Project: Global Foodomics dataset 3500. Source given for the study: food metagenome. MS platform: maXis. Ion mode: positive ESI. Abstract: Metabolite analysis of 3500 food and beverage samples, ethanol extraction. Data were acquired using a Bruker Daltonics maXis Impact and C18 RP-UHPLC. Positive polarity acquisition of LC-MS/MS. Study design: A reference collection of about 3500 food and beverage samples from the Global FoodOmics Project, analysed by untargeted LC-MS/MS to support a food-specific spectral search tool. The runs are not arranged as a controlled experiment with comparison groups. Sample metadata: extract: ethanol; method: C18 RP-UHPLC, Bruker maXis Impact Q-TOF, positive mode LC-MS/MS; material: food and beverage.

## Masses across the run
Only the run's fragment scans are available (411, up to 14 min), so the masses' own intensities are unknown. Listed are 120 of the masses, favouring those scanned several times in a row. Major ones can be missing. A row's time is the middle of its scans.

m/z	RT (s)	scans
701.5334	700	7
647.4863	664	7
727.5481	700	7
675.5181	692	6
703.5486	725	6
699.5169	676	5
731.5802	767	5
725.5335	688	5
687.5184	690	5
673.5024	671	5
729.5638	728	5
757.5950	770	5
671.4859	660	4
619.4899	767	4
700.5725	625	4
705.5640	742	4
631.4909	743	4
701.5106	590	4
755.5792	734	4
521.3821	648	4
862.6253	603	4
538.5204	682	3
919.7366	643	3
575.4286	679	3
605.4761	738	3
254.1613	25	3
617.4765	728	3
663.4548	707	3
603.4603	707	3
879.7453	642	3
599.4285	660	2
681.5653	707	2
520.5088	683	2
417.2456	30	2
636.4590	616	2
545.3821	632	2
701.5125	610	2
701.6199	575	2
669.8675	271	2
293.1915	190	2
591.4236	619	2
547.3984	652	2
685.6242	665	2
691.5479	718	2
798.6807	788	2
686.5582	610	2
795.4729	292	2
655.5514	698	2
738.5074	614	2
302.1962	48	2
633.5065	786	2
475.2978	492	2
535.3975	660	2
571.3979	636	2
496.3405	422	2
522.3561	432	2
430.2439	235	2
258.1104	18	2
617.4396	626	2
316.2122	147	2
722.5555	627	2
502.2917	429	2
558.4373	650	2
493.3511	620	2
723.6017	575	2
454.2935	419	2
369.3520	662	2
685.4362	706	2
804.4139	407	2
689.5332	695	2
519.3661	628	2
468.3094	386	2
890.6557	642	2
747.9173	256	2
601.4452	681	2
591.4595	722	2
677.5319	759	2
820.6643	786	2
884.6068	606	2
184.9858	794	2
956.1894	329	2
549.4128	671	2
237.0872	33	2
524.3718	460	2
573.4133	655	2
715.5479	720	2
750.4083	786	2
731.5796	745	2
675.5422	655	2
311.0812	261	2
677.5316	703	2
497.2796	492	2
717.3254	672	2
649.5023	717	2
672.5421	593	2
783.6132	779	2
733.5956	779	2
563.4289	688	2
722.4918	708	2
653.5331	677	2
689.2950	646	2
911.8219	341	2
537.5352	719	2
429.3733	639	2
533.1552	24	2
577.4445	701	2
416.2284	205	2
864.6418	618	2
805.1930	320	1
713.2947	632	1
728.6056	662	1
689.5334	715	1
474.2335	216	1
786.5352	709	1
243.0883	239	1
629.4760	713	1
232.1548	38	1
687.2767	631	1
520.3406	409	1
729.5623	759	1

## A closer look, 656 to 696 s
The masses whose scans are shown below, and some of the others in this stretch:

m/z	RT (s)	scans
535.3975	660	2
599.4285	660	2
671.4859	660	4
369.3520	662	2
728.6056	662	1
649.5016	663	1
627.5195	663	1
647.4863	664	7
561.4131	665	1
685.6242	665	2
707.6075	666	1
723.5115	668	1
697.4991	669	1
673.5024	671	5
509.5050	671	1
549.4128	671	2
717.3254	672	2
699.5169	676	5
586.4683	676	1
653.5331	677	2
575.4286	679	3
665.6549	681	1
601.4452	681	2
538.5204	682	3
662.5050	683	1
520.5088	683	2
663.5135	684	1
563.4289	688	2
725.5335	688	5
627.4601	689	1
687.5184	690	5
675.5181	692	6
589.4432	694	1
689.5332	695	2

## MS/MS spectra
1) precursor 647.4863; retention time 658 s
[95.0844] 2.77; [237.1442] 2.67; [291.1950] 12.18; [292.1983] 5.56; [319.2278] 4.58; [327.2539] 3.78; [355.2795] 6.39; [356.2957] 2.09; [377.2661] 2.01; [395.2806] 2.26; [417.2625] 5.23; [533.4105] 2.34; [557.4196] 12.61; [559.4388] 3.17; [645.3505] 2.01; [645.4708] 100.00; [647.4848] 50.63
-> Best ion formula, uncertain: C37H68NaO7+. This scan alone may not settle the call.

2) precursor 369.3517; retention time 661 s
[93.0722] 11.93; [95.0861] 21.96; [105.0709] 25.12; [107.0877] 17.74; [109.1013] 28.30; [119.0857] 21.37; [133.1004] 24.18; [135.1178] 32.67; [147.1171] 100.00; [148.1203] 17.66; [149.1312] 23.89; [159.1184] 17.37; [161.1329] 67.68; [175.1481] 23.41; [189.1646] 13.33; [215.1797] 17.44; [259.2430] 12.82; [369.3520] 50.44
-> The ion is C27H45+. (p = 1.00). Class: Steroids and steroid derivatives.
Candidates, with the chance of each: Cholestan-3-One, CC(C)CCCC(C)C1CCC2C3CCC4CC(=O)CCC4(C)C3CCC12C as [M+H-H2O]+: 0.14; 5-beta-cholestan-3-beta,6-beta-diol, CC(C)CCCC(C)C1CCC2C3CC(O)C4CC(O)CCC4(C)C3CCC12C as [M+H-2H2O]+: 0.05; CC(C)CCCC(C)C1CCC2C3CCC4CC(O)CC(O)C4(C)C3CCC12C as [M+H-2H2O]+: 0.05; 5alpha-Hydroxycholesterol, CC(C)CCCC(C)C1CCC2C3CCC4(O)CC(O)CCC4(C)C3CCC12C as [M+H-2H2O]+: 0.03; 5beta-cholestane-3alpha,7alpha-diol, CC(C)CCCC(C)C1CCC2C3C(O)CC4CC(O)CCC4(C)C3CCC12C as [M+H-2H2O]+: 0.03; not listed: 0.70
Peak formulas, by exact mass: 95.0861: C7H11+; 105.0709: C8H9+; 109.1013: C8H13+; 119.0857: C9H11+; 135.1178: C10H15+; 147.1171: C11H15+; 161.1329: C12H17+; 175.1481: C13H19+; 189.1646: C14H21+; 215.1797: C16H23+; 259.2430: C19H31+; 369.3520: precursor

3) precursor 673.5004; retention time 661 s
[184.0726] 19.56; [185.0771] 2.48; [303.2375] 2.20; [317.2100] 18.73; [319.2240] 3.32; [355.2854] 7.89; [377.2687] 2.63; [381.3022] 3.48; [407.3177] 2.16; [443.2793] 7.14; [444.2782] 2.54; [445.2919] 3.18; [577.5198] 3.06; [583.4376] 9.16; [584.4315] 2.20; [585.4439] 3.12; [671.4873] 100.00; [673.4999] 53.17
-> Best ion formula, uncertain: C39H70NaO7+. This scan alone may not settle the call.

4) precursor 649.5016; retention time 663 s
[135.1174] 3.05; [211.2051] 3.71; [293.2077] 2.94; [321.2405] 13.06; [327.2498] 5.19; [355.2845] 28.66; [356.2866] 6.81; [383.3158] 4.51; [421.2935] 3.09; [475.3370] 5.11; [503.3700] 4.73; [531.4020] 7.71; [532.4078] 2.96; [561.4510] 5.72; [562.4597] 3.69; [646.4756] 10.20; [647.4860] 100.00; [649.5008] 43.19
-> Best ion formula, uncertain: C37H70NaO7+. Another ion of the same compound would help confirm this.

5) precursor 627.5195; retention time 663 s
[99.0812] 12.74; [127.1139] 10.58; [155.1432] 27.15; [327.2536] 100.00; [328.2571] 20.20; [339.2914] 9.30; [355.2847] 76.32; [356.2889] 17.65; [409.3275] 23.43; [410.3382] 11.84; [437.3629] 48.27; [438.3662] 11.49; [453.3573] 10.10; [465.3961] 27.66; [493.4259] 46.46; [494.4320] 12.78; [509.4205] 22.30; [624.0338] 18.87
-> Best ion formula, uncertain: C37H71O7+.
Peak formulas, by exact mass: 99.0812: C6H11O+; 155.1432: C10H19O+; 327.2536: C19H35O4+; 355.2847: C21H39O4+; 437.3629: C27H49O4+; 453.3573: C27H49O5+; 465.3961: C29H53O4+; 493.4259: C31H57O4+; 509.4205: C31H57O5+

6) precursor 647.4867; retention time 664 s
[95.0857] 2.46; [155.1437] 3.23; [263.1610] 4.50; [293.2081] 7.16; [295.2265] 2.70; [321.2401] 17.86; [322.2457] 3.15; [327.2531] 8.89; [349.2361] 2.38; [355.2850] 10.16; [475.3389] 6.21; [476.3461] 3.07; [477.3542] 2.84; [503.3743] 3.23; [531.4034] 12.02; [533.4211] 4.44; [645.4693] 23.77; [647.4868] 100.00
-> Best ion formula, uncertain: C37H68NaO7+. This scan alone may not settle the call. (p = 0.75).
Peak formulas, by exact mass: 95.0857: C7H11+; 155.1437: C10H19O+; 295.2265: C18H31O3+; 321.2401: C18H34NaO3+; 327.2531: C19H35O4+; 349.2361: C19H34NaO4+; 355.2850: C21H39O4+; 475.3389: C27H48NaO5+; 477.3542: C27H50NaO5+; 531.4034: C31H56NaO5+; 533.4211: C33H57O5+; 647.4868: precursor

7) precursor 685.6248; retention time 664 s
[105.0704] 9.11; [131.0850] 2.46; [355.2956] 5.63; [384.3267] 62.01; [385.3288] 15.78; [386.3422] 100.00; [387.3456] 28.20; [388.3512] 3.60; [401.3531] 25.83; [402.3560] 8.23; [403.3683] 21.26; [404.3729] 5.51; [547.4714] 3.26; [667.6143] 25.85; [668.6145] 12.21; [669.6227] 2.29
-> Best ion formula, uncertain: C44H81N2O3+. (p = 0.59).
Candidates for C44H80N2O3 [M+H]+, with the chance of each: CCCCCCCCCCCCCCCCCC(=O)NCc1cccc(CNC(=O)CCCCCCCCCCC(O)CCCCCC)c1: 0.26; not listed: 0.74
Peak formulas, by exact mass: 105.0704: C8H9+; 355.2956: C20H39N2O3+; 384.3267: C26H42NO+; 386.3422: C26H44NO+; 401.3531: C26H45N2O+; 403.3683: C26H47N2O+; 667.6143: C44H79N2O2+ loss of H2O

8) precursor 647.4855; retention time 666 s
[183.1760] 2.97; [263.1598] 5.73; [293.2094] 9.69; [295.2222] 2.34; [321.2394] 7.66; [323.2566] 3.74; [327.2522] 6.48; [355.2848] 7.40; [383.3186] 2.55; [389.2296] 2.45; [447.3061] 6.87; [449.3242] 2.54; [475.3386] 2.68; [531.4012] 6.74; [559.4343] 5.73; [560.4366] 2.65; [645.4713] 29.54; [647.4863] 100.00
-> Best ion formula, uncertain: C37H68NaO7+. This scan alone may not settle the call.

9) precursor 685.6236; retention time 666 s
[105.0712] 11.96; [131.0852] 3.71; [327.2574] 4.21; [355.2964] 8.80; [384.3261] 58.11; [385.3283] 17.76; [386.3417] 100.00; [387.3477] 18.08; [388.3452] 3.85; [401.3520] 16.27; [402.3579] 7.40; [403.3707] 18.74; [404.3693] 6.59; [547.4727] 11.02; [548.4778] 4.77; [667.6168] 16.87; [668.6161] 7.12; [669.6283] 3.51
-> Best ion formula, uncertain: C44H81N2O3+. (p = 0.59).
Candidates for C44H80N2O3 [M+H]+, with the chance of each: CCCCCCCCCCCCCCCCCC(=O)NCc1cccc(CNC(=O)CCCCCCCCCCC(O)CCCCCC)c1: 0.26; not listed: 0.74
Peak formulas, by exact mass: 355.2964: C20H39N2O3+; 384.3261: C26H42NO+; 386.3417: C26H44NO+; 401.3520: C26H45N2O+; 667.6168: C44H79N2O2+ loss of H2O

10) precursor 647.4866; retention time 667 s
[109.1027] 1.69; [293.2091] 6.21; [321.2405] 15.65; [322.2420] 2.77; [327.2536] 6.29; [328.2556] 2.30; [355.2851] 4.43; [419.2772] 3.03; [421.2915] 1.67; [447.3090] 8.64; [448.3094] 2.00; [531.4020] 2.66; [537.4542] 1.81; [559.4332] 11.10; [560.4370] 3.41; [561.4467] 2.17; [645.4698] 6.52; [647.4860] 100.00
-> Best ion formula, uncertain: C37H68NaO7+. (p = 0.76).
Peak formulas, by exact mass: 293.2091: C16H30NaO3+; 321.2405: C18H34NaO3+; 327.2536: C19H35O4+; 355.2851: C21H39O4+; 419.2772: C23H40NaO5+; 447.3090: C25H44NaO5+; 531.4020: C31H56NaO5+; 537.4542: C33H61O5+; 559.4332: C33H60NaO5+ loss of C4H8O2; 647.4860: precursor

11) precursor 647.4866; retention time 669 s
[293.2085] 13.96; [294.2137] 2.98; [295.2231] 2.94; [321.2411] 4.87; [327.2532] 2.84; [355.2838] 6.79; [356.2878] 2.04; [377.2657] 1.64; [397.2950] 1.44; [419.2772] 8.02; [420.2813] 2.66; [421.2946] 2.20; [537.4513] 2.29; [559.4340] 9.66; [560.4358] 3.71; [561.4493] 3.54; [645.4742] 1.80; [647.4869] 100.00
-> Best ion formula, uncertain: C37H68NaO7+.
Peak formulas, by exact mass: 293.2085: C16H30NaO3+; 321.2411: C18H34NaO3+; 327.2532: C19H35O4+; 377.2657: C21H38NaO4+; 397.2950: C23H41O5+; 419.2772: C23H40NaO5+; 559.4340: C33H60NaO5+ loss of C4H8O2; 561.4493: C33H62NaO5+ loss of C4H6O2; 647.4869: precursor

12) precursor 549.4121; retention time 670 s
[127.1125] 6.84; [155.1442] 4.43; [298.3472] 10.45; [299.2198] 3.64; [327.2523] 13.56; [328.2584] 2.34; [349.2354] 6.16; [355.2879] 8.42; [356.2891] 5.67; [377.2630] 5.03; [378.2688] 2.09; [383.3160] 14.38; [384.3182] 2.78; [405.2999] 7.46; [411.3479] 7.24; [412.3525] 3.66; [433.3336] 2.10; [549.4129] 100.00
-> The ion is C31H58NaO6+. This scan alone may not settle the call.

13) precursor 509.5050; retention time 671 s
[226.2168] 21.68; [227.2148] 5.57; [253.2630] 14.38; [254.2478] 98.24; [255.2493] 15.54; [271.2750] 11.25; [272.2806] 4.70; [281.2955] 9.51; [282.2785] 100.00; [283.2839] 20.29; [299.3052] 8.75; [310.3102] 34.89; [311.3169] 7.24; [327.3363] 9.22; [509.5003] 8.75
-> The ion is C32H65N2O2+. (p = 0.99).
Peak formulas, by exact mass: 226.2168: C14H28NO+; 254.2478: C16H32NO+; 271.2750: C16H35N2O+; 281.2955: C18H37N2+; 299.3052: C18H39N2O+; 310.3102: C20H40NO+; 509.5003: precursor

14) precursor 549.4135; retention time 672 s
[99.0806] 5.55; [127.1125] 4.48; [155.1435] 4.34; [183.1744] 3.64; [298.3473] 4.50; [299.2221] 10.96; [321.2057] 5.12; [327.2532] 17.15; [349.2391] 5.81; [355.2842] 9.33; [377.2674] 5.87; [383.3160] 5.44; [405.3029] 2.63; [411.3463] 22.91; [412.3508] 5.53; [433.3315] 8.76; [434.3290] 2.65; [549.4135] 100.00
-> Best ion formula, uncertain: C31H58NaO6+.
Peak formulas, by exact mass: 99.0806: C6H11O+; 127.1125: C8H15O+; 155.1435: C10H19O+; 183.1744: C12H23O+; 299.2221: C17H31O4+; 327.2532: C19H35O4+; 355.2842: C21H39O4+; 377.2674: C21H38NaO4+; 383.3160: C23H43O4+; 549.4135: precursor

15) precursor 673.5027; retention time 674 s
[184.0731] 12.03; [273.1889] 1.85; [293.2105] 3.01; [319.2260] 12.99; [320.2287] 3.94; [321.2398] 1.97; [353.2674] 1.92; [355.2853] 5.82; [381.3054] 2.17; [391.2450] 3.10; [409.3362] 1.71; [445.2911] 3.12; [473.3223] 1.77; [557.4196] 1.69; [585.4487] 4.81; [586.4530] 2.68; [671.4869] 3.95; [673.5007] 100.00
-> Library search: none. No formula scored well.

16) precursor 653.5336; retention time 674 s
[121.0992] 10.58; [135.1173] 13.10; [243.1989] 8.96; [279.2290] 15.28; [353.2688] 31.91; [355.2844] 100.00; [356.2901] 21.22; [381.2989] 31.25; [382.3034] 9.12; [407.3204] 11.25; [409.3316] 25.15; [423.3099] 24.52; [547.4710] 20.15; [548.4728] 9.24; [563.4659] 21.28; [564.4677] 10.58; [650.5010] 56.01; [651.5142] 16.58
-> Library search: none. No formula scored well. By mass alone: 135.1173 C10H15+.

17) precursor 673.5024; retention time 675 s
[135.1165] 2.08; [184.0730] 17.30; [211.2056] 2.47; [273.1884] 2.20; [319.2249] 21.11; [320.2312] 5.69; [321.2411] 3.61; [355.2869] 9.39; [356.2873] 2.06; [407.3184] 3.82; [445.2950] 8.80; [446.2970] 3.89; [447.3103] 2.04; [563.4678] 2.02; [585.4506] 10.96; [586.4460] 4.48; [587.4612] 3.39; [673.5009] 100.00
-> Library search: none. No formula scored well. By mass alone: 135.1165 C10H15+.

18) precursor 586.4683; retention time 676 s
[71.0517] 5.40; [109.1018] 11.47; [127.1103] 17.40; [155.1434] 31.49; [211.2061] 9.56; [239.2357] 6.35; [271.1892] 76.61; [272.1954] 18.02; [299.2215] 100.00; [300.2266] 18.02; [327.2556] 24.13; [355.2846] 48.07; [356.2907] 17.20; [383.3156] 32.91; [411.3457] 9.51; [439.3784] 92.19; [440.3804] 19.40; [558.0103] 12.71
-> Best ion formula, uncertain: C33H64NO7+.
Peak formulas, by exact mass: 109.1018: C8H13+; 155.1434: C10H19O+; 211.2061: C14H27O+; 299.2215: C17H31O4+; 355.2846: C21H39O4+; 383.3156: C23H43O4+; 439.3784: C27H51O4+

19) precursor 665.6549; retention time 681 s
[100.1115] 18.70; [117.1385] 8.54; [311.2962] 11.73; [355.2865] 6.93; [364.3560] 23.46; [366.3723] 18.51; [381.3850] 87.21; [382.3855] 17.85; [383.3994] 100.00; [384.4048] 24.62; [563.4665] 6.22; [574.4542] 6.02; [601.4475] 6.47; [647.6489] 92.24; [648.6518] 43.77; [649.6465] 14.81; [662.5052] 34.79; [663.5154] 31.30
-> Likely formula C42H84N2O3 ([M+H]+, ion C42H85N2O3+).

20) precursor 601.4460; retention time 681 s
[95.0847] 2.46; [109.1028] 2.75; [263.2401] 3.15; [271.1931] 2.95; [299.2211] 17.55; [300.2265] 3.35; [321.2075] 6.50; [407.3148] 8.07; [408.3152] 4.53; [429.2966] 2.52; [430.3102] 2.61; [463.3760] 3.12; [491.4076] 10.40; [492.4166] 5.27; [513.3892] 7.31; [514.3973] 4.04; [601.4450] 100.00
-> The ion is C35H62NaO6+.

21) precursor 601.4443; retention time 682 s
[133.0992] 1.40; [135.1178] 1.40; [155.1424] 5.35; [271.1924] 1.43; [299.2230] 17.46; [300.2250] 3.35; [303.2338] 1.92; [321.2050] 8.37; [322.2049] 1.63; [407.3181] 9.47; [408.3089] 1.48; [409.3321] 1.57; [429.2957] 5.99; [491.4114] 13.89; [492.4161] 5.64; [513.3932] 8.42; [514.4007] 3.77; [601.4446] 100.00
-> Best ion formula, uncertain: C35H62NaO6+.
Peak formulas, by exact mass: 135.1178: C10H15+; 155.1424: C10H19O+; 299.2230: C17H31O4+; 321.2050: C17H30NaO4+; 409.3321: C25H45O4+; 491.4114: C31H55O4+; 514.4007: C31H55NaO4+•; 601.4446: precursor

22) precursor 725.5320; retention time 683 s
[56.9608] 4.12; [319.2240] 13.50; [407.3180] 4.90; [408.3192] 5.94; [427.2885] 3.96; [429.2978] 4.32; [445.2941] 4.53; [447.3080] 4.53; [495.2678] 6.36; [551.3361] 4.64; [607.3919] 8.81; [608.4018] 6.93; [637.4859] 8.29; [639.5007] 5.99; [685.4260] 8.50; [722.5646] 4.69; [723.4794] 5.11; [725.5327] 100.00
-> Best ion formula, uncertain: C43H74NaO7+. This scan alone may not settle the call.

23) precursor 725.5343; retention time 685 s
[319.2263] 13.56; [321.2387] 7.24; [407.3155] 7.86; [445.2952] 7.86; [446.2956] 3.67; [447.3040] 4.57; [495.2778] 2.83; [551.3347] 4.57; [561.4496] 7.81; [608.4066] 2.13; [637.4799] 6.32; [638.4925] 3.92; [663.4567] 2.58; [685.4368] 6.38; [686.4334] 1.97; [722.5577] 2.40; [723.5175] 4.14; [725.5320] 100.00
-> Best ion formula, uncertain: C43H74NaO7+. This scan alone may not settle the call. (p = 0.72).
Peak formulas, by exact mass: 319.2263: C20H31O3+; 407.3155: C25H43O4+; 445.2952: C27H41O5+; 561.4496: C33H62NaO5+; 637.4799: C39H66NaO5+ loss of C4H8O2; 638.4925: C41H66O5+•; 725.5320: precursor

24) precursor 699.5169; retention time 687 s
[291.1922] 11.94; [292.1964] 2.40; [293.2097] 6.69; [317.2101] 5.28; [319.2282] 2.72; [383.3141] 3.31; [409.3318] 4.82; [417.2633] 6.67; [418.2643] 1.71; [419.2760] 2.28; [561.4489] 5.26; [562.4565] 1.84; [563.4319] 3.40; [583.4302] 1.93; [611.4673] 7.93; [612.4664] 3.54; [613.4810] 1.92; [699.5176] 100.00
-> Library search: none. No formula scored well.

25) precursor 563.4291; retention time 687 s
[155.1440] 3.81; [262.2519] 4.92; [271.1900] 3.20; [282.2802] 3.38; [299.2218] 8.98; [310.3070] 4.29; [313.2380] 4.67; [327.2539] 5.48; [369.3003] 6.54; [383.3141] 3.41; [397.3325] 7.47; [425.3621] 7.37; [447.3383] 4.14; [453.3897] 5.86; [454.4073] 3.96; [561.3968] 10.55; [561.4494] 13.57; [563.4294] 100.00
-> The ion is C32H60NaO6+. This scan alone may not settle the call.

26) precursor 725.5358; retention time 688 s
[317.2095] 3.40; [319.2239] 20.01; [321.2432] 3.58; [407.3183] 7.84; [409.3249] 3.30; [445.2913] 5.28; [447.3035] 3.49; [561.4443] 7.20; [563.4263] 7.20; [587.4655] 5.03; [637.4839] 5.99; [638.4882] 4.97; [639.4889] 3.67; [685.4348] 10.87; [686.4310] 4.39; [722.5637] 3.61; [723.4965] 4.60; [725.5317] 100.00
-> Best ion formula, uncertain: C43H74NaO7+. This scan alone may not settle the call.

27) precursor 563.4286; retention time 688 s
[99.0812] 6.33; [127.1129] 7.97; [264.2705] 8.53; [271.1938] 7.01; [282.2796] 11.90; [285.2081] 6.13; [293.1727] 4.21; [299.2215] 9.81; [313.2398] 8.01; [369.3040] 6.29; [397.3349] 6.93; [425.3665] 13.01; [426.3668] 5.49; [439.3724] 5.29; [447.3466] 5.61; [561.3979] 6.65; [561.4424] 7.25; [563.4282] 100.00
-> The ion is C32H60NaO6+. This scan alone may not settle the call.

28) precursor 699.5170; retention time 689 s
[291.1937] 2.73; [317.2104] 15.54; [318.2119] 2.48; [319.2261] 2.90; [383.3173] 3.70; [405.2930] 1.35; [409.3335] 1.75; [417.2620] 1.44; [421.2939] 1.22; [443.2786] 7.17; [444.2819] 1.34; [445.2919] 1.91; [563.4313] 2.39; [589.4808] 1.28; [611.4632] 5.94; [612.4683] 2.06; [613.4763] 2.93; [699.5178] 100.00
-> Best ion formula, uncertain: C41H72NaO7+. (p = 0.69).
Peak formulas, by exact mass: 291.1937: C16H28NaO3+; 317.2104: C18H30NaO3+; 319.2261: C18H32NaO3+; 383.3173: C23H43O4+; 409.3335: C25H45O4+; 417.2620: C23H38NaO5+; 421.2939: C23H42NaO5+; 443.2786: C25H40NaO5+; 445.2919: C25H42NaO5+; 589.4808: C35H66NaO5+; 699.5178: precursor

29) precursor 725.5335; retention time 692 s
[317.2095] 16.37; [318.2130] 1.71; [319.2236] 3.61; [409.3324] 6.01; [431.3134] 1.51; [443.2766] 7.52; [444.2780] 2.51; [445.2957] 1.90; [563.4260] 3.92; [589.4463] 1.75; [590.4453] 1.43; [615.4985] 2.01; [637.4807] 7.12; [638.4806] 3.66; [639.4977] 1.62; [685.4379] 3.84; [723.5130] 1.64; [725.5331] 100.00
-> Likely formula C43H74O7 ([M+Na]+, ion C43H74NaO7+). (p = 0.72).
Peak formulas, by exact mass: 317.2095: C18H30NaO3+; 409.3324: C25H45O4+; 431.3134: C25H44NaO4+; 443.2766: C25H40NaO5+; 445.2957: C27H41O5+; 637.4807: C39H66NaO5+ loss of C4H8O2; 725.5331: precursor

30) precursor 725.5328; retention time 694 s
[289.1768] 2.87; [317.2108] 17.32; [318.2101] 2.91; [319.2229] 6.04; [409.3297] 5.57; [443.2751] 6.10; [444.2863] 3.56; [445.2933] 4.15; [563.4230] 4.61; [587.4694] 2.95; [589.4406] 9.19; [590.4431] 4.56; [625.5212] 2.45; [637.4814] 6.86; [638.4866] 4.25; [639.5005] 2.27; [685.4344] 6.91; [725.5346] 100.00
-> Best ion formula, uncertain: C43H74NaO7+. This scan alone may not settle the call.

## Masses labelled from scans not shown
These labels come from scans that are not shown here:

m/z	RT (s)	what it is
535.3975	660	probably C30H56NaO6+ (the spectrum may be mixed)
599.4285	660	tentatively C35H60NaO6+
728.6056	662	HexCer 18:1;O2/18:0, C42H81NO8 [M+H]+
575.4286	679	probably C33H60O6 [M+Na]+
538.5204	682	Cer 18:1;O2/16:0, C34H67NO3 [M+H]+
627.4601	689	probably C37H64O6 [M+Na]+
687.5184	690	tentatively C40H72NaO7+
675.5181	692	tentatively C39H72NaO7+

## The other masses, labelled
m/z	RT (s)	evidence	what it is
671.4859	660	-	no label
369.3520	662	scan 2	C27H45+
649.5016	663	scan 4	tentatively C37H70NaO7+
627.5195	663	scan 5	tentatively C37H71O7+
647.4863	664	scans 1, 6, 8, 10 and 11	tentatively C37H68NaO7+
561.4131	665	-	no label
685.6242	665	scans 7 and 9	tentatively C44H81N2O3+
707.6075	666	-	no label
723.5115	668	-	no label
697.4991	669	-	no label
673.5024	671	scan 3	tentatively C39H70NaO7+
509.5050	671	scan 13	C32H65N2O2+
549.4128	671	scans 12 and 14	probably C31H58NaO6+
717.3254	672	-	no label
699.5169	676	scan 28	tentatively C41H72NaO7+
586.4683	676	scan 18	tentatively C33H64NO7+
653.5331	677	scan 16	no label
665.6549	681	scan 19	probably C42H84N2O3 [M+H]+
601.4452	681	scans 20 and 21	probably C35H62NaO6+
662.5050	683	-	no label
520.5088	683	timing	probably [M+H-H2O]+ of the molecule that gives 538.5204 (Cer 18:1;O2/16:0)
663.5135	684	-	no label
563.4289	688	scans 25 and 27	probably C32H60NaO6+
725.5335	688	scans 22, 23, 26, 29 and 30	probably C43H74O7 [M+Na]+
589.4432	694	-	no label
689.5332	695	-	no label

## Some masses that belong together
- At 682 s, 2 masses probably come from one molecule, Cer 18:1;O2/16:0 (C34H67NO3): 538.5204 [M+H]+ and 520.5088 [M+H-H2O]+.